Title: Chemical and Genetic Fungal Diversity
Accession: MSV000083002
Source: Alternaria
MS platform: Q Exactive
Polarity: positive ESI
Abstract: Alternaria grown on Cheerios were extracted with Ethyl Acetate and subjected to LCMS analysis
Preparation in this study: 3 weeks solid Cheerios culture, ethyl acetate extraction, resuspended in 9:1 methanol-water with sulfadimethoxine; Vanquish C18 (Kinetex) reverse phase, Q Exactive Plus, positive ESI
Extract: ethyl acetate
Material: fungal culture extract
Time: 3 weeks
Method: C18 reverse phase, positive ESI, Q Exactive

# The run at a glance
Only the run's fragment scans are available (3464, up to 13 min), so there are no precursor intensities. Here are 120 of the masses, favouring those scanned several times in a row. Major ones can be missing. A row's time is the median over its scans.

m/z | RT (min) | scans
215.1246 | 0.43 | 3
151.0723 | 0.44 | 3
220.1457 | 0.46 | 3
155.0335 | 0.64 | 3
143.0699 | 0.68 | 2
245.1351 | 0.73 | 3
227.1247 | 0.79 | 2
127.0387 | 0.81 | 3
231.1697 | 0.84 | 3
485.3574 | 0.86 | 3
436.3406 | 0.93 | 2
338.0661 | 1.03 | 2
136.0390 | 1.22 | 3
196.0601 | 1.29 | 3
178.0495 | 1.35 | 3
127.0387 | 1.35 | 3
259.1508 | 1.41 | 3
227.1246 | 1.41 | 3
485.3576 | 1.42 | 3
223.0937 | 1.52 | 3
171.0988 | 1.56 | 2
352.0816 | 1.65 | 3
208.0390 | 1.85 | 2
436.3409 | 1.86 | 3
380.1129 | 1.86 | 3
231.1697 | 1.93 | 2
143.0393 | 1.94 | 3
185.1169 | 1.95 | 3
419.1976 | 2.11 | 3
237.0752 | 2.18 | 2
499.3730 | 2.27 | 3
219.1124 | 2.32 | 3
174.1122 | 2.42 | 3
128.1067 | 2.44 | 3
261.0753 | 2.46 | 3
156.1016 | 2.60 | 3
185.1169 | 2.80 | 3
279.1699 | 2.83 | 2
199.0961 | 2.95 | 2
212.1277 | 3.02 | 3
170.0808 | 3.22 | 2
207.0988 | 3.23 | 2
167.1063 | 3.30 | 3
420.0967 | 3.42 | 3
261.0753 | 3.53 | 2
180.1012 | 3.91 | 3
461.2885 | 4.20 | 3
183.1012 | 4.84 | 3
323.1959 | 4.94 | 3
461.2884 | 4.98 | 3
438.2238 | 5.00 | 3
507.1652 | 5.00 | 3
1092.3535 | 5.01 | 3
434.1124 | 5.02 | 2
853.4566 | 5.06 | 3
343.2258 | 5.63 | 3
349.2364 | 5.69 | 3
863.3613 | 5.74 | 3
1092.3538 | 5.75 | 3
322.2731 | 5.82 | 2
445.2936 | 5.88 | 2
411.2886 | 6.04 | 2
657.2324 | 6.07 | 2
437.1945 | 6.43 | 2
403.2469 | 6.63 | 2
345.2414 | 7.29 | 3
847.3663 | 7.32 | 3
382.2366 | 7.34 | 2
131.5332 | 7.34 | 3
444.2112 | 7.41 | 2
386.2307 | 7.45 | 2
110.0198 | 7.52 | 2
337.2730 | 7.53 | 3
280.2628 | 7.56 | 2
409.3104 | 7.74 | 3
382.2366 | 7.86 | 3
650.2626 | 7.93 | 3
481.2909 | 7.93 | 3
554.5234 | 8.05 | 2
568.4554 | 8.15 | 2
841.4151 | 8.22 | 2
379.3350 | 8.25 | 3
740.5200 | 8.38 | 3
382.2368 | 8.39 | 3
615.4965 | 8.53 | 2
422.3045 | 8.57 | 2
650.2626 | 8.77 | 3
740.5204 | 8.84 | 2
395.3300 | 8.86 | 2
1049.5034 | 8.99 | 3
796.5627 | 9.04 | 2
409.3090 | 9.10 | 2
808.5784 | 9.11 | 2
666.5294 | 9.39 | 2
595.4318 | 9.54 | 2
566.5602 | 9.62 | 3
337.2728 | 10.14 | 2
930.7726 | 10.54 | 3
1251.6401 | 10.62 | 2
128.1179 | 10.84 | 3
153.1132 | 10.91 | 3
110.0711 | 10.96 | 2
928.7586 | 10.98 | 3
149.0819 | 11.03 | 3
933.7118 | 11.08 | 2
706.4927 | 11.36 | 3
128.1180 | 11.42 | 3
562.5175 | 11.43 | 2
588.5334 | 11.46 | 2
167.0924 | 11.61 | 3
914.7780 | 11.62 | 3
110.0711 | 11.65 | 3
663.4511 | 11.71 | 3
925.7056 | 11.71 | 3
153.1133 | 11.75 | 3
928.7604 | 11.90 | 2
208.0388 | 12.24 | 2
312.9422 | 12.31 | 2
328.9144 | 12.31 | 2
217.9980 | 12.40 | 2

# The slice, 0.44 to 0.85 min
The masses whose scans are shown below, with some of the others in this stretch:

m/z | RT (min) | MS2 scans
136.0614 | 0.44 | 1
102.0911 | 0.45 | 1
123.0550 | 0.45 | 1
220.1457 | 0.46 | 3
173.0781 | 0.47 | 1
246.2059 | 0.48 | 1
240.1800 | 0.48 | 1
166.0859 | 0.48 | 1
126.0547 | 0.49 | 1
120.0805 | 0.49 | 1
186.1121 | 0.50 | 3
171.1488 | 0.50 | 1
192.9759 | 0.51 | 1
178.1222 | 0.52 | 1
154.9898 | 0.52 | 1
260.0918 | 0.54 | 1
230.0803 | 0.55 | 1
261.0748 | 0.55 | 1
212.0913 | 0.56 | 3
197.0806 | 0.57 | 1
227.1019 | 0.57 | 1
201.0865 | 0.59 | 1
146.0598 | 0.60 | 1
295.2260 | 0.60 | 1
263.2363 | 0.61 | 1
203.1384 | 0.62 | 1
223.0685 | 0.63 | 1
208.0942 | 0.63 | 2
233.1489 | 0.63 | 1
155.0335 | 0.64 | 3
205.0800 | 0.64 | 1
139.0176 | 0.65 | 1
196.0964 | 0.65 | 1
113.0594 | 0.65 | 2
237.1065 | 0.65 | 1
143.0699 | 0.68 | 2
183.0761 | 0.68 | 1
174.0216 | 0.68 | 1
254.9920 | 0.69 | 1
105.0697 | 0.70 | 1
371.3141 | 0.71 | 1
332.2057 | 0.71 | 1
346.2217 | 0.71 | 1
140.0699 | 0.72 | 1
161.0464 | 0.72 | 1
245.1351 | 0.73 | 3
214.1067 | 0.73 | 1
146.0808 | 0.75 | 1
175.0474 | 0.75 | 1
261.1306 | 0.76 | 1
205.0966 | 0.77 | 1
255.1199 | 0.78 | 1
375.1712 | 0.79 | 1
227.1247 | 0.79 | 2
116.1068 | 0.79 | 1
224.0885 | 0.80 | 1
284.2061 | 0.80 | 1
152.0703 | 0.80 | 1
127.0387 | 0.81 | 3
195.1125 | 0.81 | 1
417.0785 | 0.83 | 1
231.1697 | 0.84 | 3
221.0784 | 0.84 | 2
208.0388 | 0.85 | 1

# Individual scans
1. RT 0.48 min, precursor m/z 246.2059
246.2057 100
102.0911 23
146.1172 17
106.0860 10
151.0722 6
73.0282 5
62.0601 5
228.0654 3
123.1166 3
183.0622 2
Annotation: Ion formula C13H28NO3+; adduct and structure open. Estimated probability 0.94.
Fragment ions:
  m/z 62.0601 C2H8NO+
  m/z 73.0282 C3H5O2+
  m/z 102.0911 C5H12NO+
  m/z 106.0860 C4H12NO2+
  m/z 123.1166 C9H15+
  m/z 146.1172 C7H16NO2+
  m/z 246.2057 C13H28NO3+ precursor

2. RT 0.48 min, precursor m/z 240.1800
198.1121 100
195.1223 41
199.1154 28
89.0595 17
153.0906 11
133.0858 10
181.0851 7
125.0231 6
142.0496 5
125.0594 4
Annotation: Ion formula probably C10H26NO5+. This scan alone may not settle the call. Much of the strong signal is not assigned to this ion.

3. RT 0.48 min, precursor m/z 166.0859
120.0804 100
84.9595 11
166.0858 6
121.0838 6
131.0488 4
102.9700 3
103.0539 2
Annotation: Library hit: Phenylalanine; C9H11NO2; [M+H]+; NC(Cc1ccccc1)C(=O)O.
Fragment ions:
  m/z 103.0539 C8H7+ (loss of CH5NO2)
  m/z 120.0804 C8H10N+ (loss of CH2O2)
  m/z 131.0488 C9H7O+ (loss of H2O + NH3)
  m/z 166.0858 C9H12NO2+ precursor

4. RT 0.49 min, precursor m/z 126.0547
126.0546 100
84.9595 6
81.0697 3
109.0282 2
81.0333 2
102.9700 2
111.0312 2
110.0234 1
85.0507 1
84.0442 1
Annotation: Ion formula C6H8NO2+; adduct and structure open. Estimated probability 0.97.
Fragment ions:
  m/z 81.0333 C5H5O+ (loss of CH3NO)
  m/z 84.0442 C4H6NO+ (loss of C2H2O)
  m/z 109.0282 C6H5O2+ (loss of NH3)
  m/z 110.0234 C5H4NO2+ (loss of CH4)
  m/z 111.0312 C5H5NO2+•
  m/z 126.0546 C6H8NO2+ precursor

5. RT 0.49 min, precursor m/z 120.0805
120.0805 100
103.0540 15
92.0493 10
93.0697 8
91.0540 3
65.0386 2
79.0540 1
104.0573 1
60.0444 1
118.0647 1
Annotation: Ion formula C8H10N+; adduct and structure open. May be an in-source fragment. Estimated probability 1.00.
Fragment ions:
  m/z 65.0386 C5H5+ (loss of C3H5N)
  m/z 79.0540 C6H7+ (loss of C2H3N)
  m/z 91.0540 C7H7+ (loss of CH3N)
  m/z 92.0493 C6H6N+ (loss of C2H4)
  m/z 93.0697 C7H9+ (loss of HCN)
  m/z 103.0540 C8H7+ (loss of NH3)
  m/z 120.0805 C8H10N+ precursor

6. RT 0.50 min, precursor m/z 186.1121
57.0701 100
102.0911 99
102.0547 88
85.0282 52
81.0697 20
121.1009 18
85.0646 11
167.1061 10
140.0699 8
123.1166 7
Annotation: C9H16NO3+; most likely C9H15NO3 as [M+H]+. No structure assigned. Estimated probability 0.83.
Fragment ions:
  m/z 57.0701 C4H9+
  m/z 81.0697 C6H9+
  m/z 85.0282 C4H5O2+
  m/z 85.0646 C5H9O+
  m/z 102.0547 C4H8NO2+ (loss of C5H8O)
  m/z 102.0911 C5H12NO+ (loss of C4H4O2)
  m/z 140.0699 C7H10NO2+ (loss of C2H6O)
Chance of each structure for C9H15NO3 [M+H]+:
  CC(=O)CC(=O)NC(=O)CC(C)C (in silico) 7%
  2-methyl-N-(3-oxobutanoyl)butanamide, CCC(C)C(=O)NC(=O)CC(C)=O 6%
  N-(3-oxobutanoyl)pentanamide, CCCCC(=O)NC(=O)CC(C)=O 4%
  something else 83%

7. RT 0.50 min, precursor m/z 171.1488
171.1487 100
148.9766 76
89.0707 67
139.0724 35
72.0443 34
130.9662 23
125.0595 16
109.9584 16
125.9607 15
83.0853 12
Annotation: Ion formula probably C9H19N2O+.

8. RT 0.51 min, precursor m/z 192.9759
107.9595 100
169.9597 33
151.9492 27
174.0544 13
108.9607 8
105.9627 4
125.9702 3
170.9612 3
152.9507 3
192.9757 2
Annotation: Likely inorganic or metal-containing ion. This scan alone may not settle the call. Estimated probability 0.78.

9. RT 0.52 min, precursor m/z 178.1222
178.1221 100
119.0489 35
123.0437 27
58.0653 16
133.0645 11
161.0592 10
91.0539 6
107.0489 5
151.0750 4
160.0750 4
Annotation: Ion formula C11H16NO+; adduct and structure open. Estimated probability 0.96.
Fragment ions:
  m/z 58.0653 C3H8N+
  m/z 91.0539 C7H7+ (loss of C4H9NO)
  m/z 107.0489 C7H7O+ (loss of C4H9N)
  m/z 119.0489 C8H7O+ (loss of C3H9N)
  m/z 133.0645 C9H9O+ (loss of C2H7N)
  m/z 178.1221 C11H16NO+ precursor
Chance of each structure for C11H16NO [M]+:
  (2-formylphenyl)methyl-trimethylazanium, C[N+](C)(C)Cc1ccccc1C=O 25%
  trimethyl(phenacyl)azanium, C[N+](C)(C)CC(=O)c1ccccc1 4%
  (3-formylphenyl)methyl-trimethylazanium, C[N+](C)(C)Cc1cccc(C=O)c1 3%
  something else 68%

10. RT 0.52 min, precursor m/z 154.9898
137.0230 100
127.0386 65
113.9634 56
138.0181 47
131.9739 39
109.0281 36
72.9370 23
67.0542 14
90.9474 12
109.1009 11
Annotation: Reads as iron adduct ion (FeC4H7N2O+). Estimated probability 0.93.

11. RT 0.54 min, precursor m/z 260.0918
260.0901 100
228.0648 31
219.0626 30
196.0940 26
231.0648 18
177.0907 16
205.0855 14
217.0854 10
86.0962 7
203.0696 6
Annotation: Reads as calcium adduct ion (CaC11H19NO2Na+). Estimated probability 0.52.

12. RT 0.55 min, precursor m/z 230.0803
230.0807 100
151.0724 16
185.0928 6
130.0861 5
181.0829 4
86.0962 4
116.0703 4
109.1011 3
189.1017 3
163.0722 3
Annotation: Ion formula probably C13H12NO3+. This scan alone may not settle the call.

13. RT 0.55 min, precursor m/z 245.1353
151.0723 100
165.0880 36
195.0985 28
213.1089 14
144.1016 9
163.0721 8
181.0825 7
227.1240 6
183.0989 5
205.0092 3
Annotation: Ion formula probably C8H17N6O3+. This scan alone may not settle the call. Estimated probability 0.66.
Fragment ions:
  m/z 163.0721 C6H7N6+
  m/z 165.0880 C6H9N6+
  m/z 181.0825 C6H9N6O+
  m/z 183.0989 C6H11N6O+ (loss of C2H6O2)
  m/z 195.0985 C7H11N6O+
  m/z 213.1089 C7H13N6O2+ (loss of CH4O)
  m/z 227.1240 C8H15N6O2+ (loss of H2O)
Chance of each structure for C8H16N6O3 [M+H]+:
  COCNc1nc(NCO)nc(NCOC)n1 25%
  COCN(COC)c1nc(N)nc(NCO)n1 11%
  something else 64%

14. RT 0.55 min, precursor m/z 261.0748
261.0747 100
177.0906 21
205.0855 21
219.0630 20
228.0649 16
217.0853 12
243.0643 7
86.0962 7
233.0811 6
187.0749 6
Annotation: Precursor loses H2O to 243.0643, CO to 233.0811, CO2 to 217.0853, C2H2O3 to 187.0749. Low-mass fragments fit 86.0962 C5H12N+. Often a marker: 86.0962 (leucine or isoleucine immonium); isomers are possible. No confident formula. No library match.

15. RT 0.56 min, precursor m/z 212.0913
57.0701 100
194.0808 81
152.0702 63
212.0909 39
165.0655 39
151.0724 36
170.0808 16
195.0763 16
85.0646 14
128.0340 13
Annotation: Ion formula C10H14NO4+; adduct and structure open. Estimated probability 0.99.
Fragment ions:
  m/z 57.0701 C4H9+
  m/z 85.0646 C5H9O+
  m/z 128.0340 C5H6NO3+ (loss of C5H8O)
  m/z 152.0702 C8H10NO2+ (loss of C2H4O2)
  m/z 170.0808 C8H12NO3+ (loss of C2H2O)
  m/z 194.0808 C10H12NO3+ (loss of H2O)
  m/z 212.0909 C10H14NO4+ precursor

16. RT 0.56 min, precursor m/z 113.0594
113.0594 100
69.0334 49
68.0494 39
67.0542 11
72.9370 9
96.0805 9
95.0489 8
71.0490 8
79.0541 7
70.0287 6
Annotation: Ion formula C6H9O2+; adduct and structure open. Estimated probability 1.00.
Fragment ions:
  m/z 67.0542 C5H7+ (loss of CH2O2)
  m/z 69.0334 C4H5O+ (loss of C2H4O)
  m/z 71.0490 C4H7O+ (loss of C2H2O)
  m/z 95.0489 C6H7O+ (loss of H2O)
  m/z 113.0594 C6H9O2+ precursor
Chance of each structure for C6H10O3 [M+H-H2O]+:
  (Hydroxyethyl)methacrylate, C=C(C)C(=O)OCCO 14%
  something else 86%

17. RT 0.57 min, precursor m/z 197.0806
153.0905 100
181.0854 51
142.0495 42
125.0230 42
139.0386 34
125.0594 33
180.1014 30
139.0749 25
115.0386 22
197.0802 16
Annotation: Ion formula C10H13O4+; adduct and structure open. Estimated probability 0.99.
Fragment ions:
  m/z 115.0386 C5H7O3+ (loss of C5H6O)
  m/z 125.0230 C6H5O3+ (loss of C4H8O)
  m/z 125.0594 C7H9O2+ (loss of C3H4O2)
  m/z 139.0386 C7H7O3+ (loss of C3H6O)
  m/z 139.0749 C8H11O2+ (loss of C2H2O2)
  m/z 153.0905 C9H13O2+ (loss of CO2)
  m/z 197.0802 C10H13O4+ precursor

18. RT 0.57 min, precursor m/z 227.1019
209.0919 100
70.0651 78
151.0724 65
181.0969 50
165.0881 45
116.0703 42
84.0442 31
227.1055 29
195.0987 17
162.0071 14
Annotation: C10H15N2O4+; most likely C10H14N2O4 as [M+H]+. No structure assigned. Estimated probability 0.90. Class: Carboxylic acids and derivatives.
Fragment ions:
  m/z 70.0651 C4H8N+
  m/z 84.0442 C4H6NO+
  m/z 116.0703 C5H10NO2+
  m/z 181.0969 C9H13N2O2+ (loss of CH2O2)
  m/z 209.0919 C10H13N2O3+ (loss of H2O)
Chance of each structure for C10H14N2O4 [M+H]+:
  PyroGlu-Pro, O=C1CCC(C(=O)N2CCCC2C(=O)O)N1 10%
  Cyclo(Pro-Glu), O=C(O)CCC1NC(=O)C2CCCN2C1=O 4%
  something else 86%

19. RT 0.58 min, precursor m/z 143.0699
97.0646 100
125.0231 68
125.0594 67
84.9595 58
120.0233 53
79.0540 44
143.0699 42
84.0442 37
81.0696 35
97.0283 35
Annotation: Precursor loses H2O to 125.0594, CH2O2 to 97.0646, C2H6O to 97.0283, CH2O2 + H2O to 79.0540. Low-mass fragments fit 125.0594 C7H9O2+, 97.0646 C6H9O+, 97.0283 C5H5O2+, 84.0442 C4H6NO+, 81.0696 C6H9+, 79.0540 C6H7+. Often a marker: 84.0442 (glutamate or glutamine fragment); isomers are possible. No confident formula. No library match.

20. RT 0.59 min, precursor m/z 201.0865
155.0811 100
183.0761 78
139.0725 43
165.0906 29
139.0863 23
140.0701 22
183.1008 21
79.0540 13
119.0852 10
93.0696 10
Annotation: C8H13N2O4+; most likely C8H12N2O4 as [M+H]+. No structure assigned. Estimated probability 0.77.
Fragment ions:
  m/z 79.0540 C6H7+
  m/z 93.0696 C7H9+
  m/z 139.0863 C7H11N2O+ (loss of CH2O3)
  m/z 140.0701 C7H10NO2+ (loss of CH3NO2)
  m/z 155.0811 C7H11N2O2+ (loss of CH2O2)
  m/z 183.0761 C8H11N2O3+ (loss of H2O)

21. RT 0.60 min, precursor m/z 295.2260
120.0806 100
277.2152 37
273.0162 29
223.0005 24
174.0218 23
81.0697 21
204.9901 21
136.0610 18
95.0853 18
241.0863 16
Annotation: Precursor loses H2O to 277.2152. Low-mass fragments fit 95.0853 C7H11+, 81.0697 C6H9+. No confident formula. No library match.

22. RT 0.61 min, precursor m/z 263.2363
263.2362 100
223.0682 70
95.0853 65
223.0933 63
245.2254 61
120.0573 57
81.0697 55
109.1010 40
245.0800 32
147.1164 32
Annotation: Ion formula C18H31O+; adduct and structure open. Estimated probability 1.00.
Fragment ions:
  m/z 81.0697 C6H9+
  m/z 95.0853 C7H11+
  m/z 109.1010 C8H13+
  m/z 147.1164 C11H15+
  m/z 245.2254 C18H29+ (loss of H2O)
  m/z 263.2362 C18H31O+ precursor

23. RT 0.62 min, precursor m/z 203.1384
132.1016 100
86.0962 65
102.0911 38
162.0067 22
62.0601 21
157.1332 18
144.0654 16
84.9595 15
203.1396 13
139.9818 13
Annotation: C9H19N2O3+; most likely C9H18N2O3 as [M+H]+. No structure assigned. Estimated probability 0.88.
Fragment ions:
  m/z 62.0601 C2H8NO+
  m/z 86.0962 C5H12N+
  m/z 102.0911 C5H12NO+
  m/z 132.1016 C6H14NO2+ (loss of C3H5NO)
  m/z 144.0654 C6H10NO3+ (loss of C3H9N)
  m/z 157.1332 C8H17N2O+ (loss of CH2O2)
  m/z 203.1396 C9H19N2O3+ precursor
Chance of each structure for C9H18N2O3 [M+H]+:
  Ala-Leu, CC(C)CC(NC(=O)C(C)N)C(=O)O 35%
  Ala-Ile, CCC(C)C(NC(=O)C(C)N)C(=O)O 18%
  something else 47%

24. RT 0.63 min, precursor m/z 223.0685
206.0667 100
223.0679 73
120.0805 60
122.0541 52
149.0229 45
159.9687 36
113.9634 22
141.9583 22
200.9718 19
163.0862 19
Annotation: Elutes with scan 20, and the two masses fit one molecule, C8H12N2O4, as [M+H]+ there and [M+Na]+ here. So this ion is probably C8H12N2NaO4+.

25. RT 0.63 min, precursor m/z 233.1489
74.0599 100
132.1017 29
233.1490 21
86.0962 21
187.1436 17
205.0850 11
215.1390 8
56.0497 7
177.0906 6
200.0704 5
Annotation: C10H21N2O4+; most likely C10H20N2O4 as [M+H]+. No structure assigned. Estimated probability 0.96.
Fragment ions:
  m/z 56.0497 C3H6N+
  m/z 74.0599 C3H8NO+
  m/z 86.0962 C5H12N+
  m/z 132.1017 C6H14NO2+
  m/z 187.1436 C9H19N2O2+ (loss of CH2O2)
  m/z 215.1390 C10H19N2O3+ (loss of H2O)
  m/z 233.1490 C10H21N2O4+ precursor

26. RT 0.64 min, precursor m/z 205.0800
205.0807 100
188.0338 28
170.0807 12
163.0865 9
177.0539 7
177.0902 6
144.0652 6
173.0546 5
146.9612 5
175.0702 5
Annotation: Precursor loses CH2O to 175.0702, CH4O to 173.0546. Low-mass fragments fit 144.0652 C6H10NO3+. No confident formula. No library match.

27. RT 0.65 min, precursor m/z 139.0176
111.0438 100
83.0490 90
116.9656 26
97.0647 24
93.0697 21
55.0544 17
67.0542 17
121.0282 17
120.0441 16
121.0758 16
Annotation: Low-mass fragments fit 55.0544 C4H7+. No confident formula. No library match.

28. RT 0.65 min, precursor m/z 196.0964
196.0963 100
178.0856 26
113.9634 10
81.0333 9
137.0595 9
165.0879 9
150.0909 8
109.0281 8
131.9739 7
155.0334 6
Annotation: Ion formula C10H14NO3+; adduct and structure open. Estimated probability 0.99.
Fragment ions:
  m/z 81.0333 C5H5O+
  m/z 109.0281 C6H5O2+ (loss of C4H9NO)
  m/z 137.0595 C8H9O2+ (loss of C2H5NO)
  m/z 150.0909 C9H12NO+ (loss of CH2O2)
  m/z 178.0856 C10H12NO2+ (loss of H2O)
  m/z 196.0963 C10H14NO3+ precursor

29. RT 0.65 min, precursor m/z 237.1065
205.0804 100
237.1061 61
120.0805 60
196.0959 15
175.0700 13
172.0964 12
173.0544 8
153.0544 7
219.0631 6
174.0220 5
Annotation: [M+Na]+ of C7H14N6O2; best candidate, uncertain: 2-N,4-N-bis(methoxymethyl)-1,3,5-triazine-2,4,6-triamine, COCNc1nc(N)nc(NCOC)n1. This ion alone may not settle the call. Estimated probability 0.60.
Fragment ions:
  m/z 205.0804 C6H10N6NaO+ (loss of CH4O)
  m/z 237.1061 C7H14N6NaO2+ precursor

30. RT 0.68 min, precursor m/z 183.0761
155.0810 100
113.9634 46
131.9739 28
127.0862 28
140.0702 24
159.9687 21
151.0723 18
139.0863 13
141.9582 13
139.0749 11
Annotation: [M+H-H2O]+ of C8H12N2O4; a weak lead is 4-(3-methyl-2,5-dioxoimidazolidin-1-yl)butanoic acid, CN1CC(=O)N(CCCC(=O)O)C1=O or something close to it. Estimated probability 0.50.
Fragment ions:
  m/z 127.0862 C6H11N2O+ (loss of C2O2)
  m/z 139.0863 C7H11N2O+ (loss of CO2)
  m/z 140.0702 C7H10NO2+ (loss of HNCO)
  m/z 155.0810 C7H11N2O2+ (loss of CO)
Chance of each structure for C8H12N2O4 [M+H-H2O]+:
  4-(3-methyl-2,5-dioxoimidazolidin-1-yl)butanoic acid, CN1CC(=O)N(CCCC(=O)O)C1=O 38%
  something else 62%

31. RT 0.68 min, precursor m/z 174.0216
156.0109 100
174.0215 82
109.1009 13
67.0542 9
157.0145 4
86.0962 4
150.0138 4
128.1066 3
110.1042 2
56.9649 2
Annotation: Ion formula probably C6H8NO3S+. Estimated probability 0.64.
Fragment ions:
  m/z 67.0542 C5H7+
  m/z 156.0109 C6H6NO2S+ (loss of H2O)
  m/z 174.0215 C6H8NO3S+ precursor
Chance of each structure for C6H7NO3S [M+H]+:
  2-(1-hydroxyethyl)-1,3-thiazole-4-carboxylic acid, CC(O)c1nc(C(=O)O)cs1 14%
  something else 86%

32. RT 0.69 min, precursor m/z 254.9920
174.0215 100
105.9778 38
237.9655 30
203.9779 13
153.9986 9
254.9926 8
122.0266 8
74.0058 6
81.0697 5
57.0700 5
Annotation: C6H11N2O3S3+; most likely C6H10N2O3S3 as [M+H]+. No structure assigned. Estimated probability 0.74.
Fragment ions:
  m/z 57.0700 C4H9+
  m/z 74.0058 C2H4NS+
  m/z 81.0697 C6H9+
  m/z 105.9778 C2H4NS2+
  m/z 122.0266 C3H8NO2S+
  m/z 153.9986 C3H8NO2S2+
  m/z 174.0215 C6H8NO3S+ (loss of H3NS2)
  m/z 203.9779 C6H6NO3S2+
  m/z 237.9655 C6H8NO3S3+ (loss of NH3)
  m/z 254.9926 C6H11N2O3S3+ precursor
Chance of each structure for C6H10N2O3S3 [M+H]+:
  NC1CSSSCC(C(=O)O)NC1=O (in silico) 11%
  something else 89%

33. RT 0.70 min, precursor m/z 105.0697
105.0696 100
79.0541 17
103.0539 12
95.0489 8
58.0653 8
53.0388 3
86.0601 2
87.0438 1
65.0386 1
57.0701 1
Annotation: Ion formula C8H9+; adduct and structure open. May be an in-source fragment.

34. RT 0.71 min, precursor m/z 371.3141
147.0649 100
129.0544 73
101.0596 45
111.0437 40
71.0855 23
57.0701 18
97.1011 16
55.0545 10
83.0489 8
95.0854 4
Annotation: [M+H]+ of C22H42O4. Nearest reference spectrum Di(2-ethylhexyl) adipate, CCCCC(CC)COC(=O)CCCCC(=O)OCC(CC)CCCC; the fit is partial, so an isomer is as likely.
Fragment ions:
  m/z 55.0545 C4H7+
  m/z 57.0701 C4H9+
  m/z 71.0855 C5H11+
  m/z 101.0596 C5H9O2+
  m/z 111.0437 C6H7O2+
  m/z 129.0544 C6H9O3+
  m/z 147.0649 C6H11O4+

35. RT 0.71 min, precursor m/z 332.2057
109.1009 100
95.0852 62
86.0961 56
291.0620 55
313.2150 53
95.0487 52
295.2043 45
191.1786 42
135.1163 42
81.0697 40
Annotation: Ion formula probably C16H30NO6+. Estimated probability 0.59.
Fragment ions:
  m/z 81.0697 C6H9+
  m/z 86.0961 C5H12N+
  m/z 95.0487 C6H7O+
  m/z 95.0852 C7H11+
  m/z 109.1009 C8H13+
  m/z 135.1163 C10H15+
  m/z 191.1786 C14H23+

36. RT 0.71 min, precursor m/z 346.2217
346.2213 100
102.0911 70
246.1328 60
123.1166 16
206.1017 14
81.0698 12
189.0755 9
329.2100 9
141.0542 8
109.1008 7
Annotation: C17H32NO6+; most likely C17H31NO6 as [M+H]+. No structure assigned. Estimated probability 0.98.
Fragment ions:
  m/z 81.0698 C6H9+
  m/z 102.0911 C5H12NO+
  m/z 109.1008 C8H13+
  m/z 123.1166 C9H15+
  m/z 141.0542 C7H9O3+
  m/z 189.0755 C8H13O5+
  m/z 206.1017 C8H16NO5+
  m/z 246.1328 C11H20NO5+
  m/z 346.2213 C17H32NO6+ precursor
Chance of each structure for C17H31NO6 [M+H]+:
  CC1(C)CC(O)CC(C)(C)N1CCOC(=O)CCC(=O)OCCO (in silico) 16%
  COC(=O)CC(OCCN1C(C)(C)CC(O)CC1(C)C)C(=O)OC 3%
  something else 81%

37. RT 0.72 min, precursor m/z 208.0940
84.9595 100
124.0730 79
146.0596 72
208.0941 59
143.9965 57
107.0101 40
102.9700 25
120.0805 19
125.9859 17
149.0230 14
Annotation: Ion formula C9H15NNaO3+; adduct and structure open. This ion alone may not settle the call.

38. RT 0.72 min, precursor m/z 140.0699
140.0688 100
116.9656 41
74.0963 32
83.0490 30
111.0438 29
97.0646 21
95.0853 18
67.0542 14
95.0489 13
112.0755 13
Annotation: Ion formula probably C7H10NO2+. May be an in-source fragment. Estimated probability 0.72.
Fragment ions:
  m/z 67.0542 C5H7+ (loss of C2H3NO2)
  m/z 83.0490 C5H7O+ (loss of C2H3NO)
  m/z 95.0489 C6H7O+ (loss of CH3NO)
  m/z 97.0646 C6H9O+ (loss of HNCO)
  m/z 111.0438 C6H7O2+ (loss of CH3N)
  m/z 112.0755 C6H10NO+ (loss of CO)
  m/z 140.0688 C7H10NO2+ precursor

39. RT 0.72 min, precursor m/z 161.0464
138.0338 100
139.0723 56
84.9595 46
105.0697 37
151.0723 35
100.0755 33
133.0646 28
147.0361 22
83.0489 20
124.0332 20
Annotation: Low-mass fragments fit 100.0755 C5H10NO+, 83.0489 C5H7O+. No confident formula. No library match.

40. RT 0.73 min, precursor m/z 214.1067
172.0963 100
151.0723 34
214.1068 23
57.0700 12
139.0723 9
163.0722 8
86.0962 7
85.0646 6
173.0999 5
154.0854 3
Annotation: C10H16NO4+; most likely C10H15NO4 as [M+H]+. No structure assigned. Estimated probability 0.86.
Fragment ions:
  m/z 57.0700 C4H9+
  m/z 85.0646 C5H9O+
  m/z 86.0962 C5H12N+
  m/z 172.0963 C8H14NO3+ (loss of C2H2O)
  m/z 214.1068 C10H16NO4+ precursor

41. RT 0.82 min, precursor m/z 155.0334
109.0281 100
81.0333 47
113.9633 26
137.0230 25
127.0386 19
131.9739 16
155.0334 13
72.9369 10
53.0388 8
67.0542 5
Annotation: Ion formula C7H7O4+; adduct and structure open. Estimated probability 1.00.
Fragment ions:
  m/z 53.0388 C4H5+
  m/z 67.0542 C5H7+ (loss of C2O4)
  m/z 81.0333 C5H5O+ (loss of C2H2O3)
  m/z 109.0281 C6H5O2+ (loss of CH2O2)
  m/z 127.0386 C6H7O3+ (loss of CO)
  m/z 137.0230 C7H5O3+ (loss of H2O)
  m/z 155.0334 C7H7O4+ precursor

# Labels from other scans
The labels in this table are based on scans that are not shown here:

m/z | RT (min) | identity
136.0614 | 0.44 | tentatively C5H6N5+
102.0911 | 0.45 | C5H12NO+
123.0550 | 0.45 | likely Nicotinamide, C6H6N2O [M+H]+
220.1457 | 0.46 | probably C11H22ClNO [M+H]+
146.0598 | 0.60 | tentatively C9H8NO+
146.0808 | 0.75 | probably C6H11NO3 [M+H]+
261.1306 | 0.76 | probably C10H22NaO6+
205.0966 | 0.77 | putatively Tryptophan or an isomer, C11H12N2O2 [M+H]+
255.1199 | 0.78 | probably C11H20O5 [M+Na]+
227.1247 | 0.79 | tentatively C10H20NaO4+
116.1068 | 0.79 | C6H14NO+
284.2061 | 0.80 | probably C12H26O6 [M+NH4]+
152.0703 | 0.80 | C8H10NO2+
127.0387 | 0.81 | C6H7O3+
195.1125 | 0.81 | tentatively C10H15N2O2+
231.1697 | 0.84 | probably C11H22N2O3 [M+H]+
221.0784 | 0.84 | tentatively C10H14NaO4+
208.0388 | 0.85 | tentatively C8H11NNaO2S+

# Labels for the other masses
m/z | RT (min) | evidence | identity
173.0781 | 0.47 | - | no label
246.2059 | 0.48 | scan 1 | C13H28NO3+
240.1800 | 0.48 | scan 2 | tentatively C10H26NO5+ (the spectrum may be mixed)
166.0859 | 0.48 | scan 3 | putatively Phenylalanine, C9H11NO2 [M+H]+
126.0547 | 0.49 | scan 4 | C6H8NO2+
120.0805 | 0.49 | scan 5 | C8H10N+
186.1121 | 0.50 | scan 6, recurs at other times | probably C9H15NO3 [M+H]+ (perhaps background, or a peak's tail)
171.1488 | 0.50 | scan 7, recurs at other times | tentatively C9H19N2O+ (perhaps background, or a peak's tail)
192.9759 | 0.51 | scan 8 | probably an inorganic or metal-containing ion
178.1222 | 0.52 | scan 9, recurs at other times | C11H16NO+ (perhaps background, or a peak's tail)
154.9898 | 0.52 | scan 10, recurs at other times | probably an iron adduct ion (perhaps background, or a peak's tail)
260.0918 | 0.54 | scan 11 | probably a calcium adduct ion
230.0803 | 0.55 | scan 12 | tentatively C13H12NO3+
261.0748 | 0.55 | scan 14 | no label
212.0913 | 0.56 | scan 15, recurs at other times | C10H14NO4+ (perhaps background, or a peak's tail)
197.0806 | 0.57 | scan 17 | C10H13O4+
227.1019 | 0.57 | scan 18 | probably C10H14N2O4 [M+H]+
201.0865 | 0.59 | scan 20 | probably C8H12N2O4 [M+H]+
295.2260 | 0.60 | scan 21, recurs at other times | no label (perhaps background, or a peak's tail)
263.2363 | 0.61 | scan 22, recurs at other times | C18H31O+ (perhaps background, or a peak's tail)
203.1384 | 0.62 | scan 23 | probably C9H18N2O3 [M+H]+
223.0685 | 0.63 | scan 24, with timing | probably [M+Na]+ of the molecule that gives 201.0865 (C8H12N2O4)
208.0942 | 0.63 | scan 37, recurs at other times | probably C9H15NNaO3+ (perhaps background, or a peak's tail)
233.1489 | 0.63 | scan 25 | probably C10H20N2O4 [M+H]+
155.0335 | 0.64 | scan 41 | C7H7O4+
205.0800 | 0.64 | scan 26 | no label
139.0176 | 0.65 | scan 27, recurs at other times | no label (perhaps background, or a peak's tail)
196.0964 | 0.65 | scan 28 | C10H14NO3+
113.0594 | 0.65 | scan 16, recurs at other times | C6H9O2+ (perhaps background, or a peak's tail)
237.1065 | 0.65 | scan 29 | tentatively 2-N,4-N-bis(methoxymethyl)-1,3,5-triazine-2,4,6-triamine, C7H14N6O2 [M+Na]+, usually a lab contaminant
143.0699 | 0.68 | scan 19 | no label
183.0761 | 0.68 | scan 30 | tentatively 4-(3-methyl-2,5-dioxoimidazolidin-1-yl)butanoic acid or an isomer, C8H12N2O4 [M+H-H2O]+
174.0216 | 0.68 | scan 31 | tentatively C6H8NO3S+
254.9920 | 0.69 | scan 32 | probably C6H10N2O3S3 [M+H]+
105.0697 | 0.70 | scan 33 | probably C8H9+
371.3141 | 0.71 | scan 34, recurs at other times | tentatively Di(2-ethylhexyl) adipate or an isomer, C22H42O4 [M+H]+, usually a lab contaminant (perhaps background, or a peak's tail)
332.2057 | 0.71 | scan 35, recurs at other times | tentatively C16H30NO6+ (perhaps background, or a peak's tail)
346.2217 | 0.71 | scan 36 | probably C17H31NO6 [M+H]+
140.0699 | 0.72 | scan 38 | tentatively C7H10NO2+
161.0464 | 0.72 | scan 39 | no label
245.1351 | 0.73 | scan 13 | tentatively C8H17N6O3+
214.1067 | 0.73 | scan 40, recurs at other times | probably C10H15NO4 [M+H]+ (perhaps background, or a peak's tail)
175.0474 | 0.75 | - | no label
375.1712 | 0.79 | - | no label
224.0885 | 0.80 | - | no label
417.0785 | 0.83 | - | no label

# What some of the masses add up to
- At 0.59 min, 2 masses probably come from one molecule, C8H12N2O4: 201.0865 [M+H]+ and 223.0685 [M+Na]+.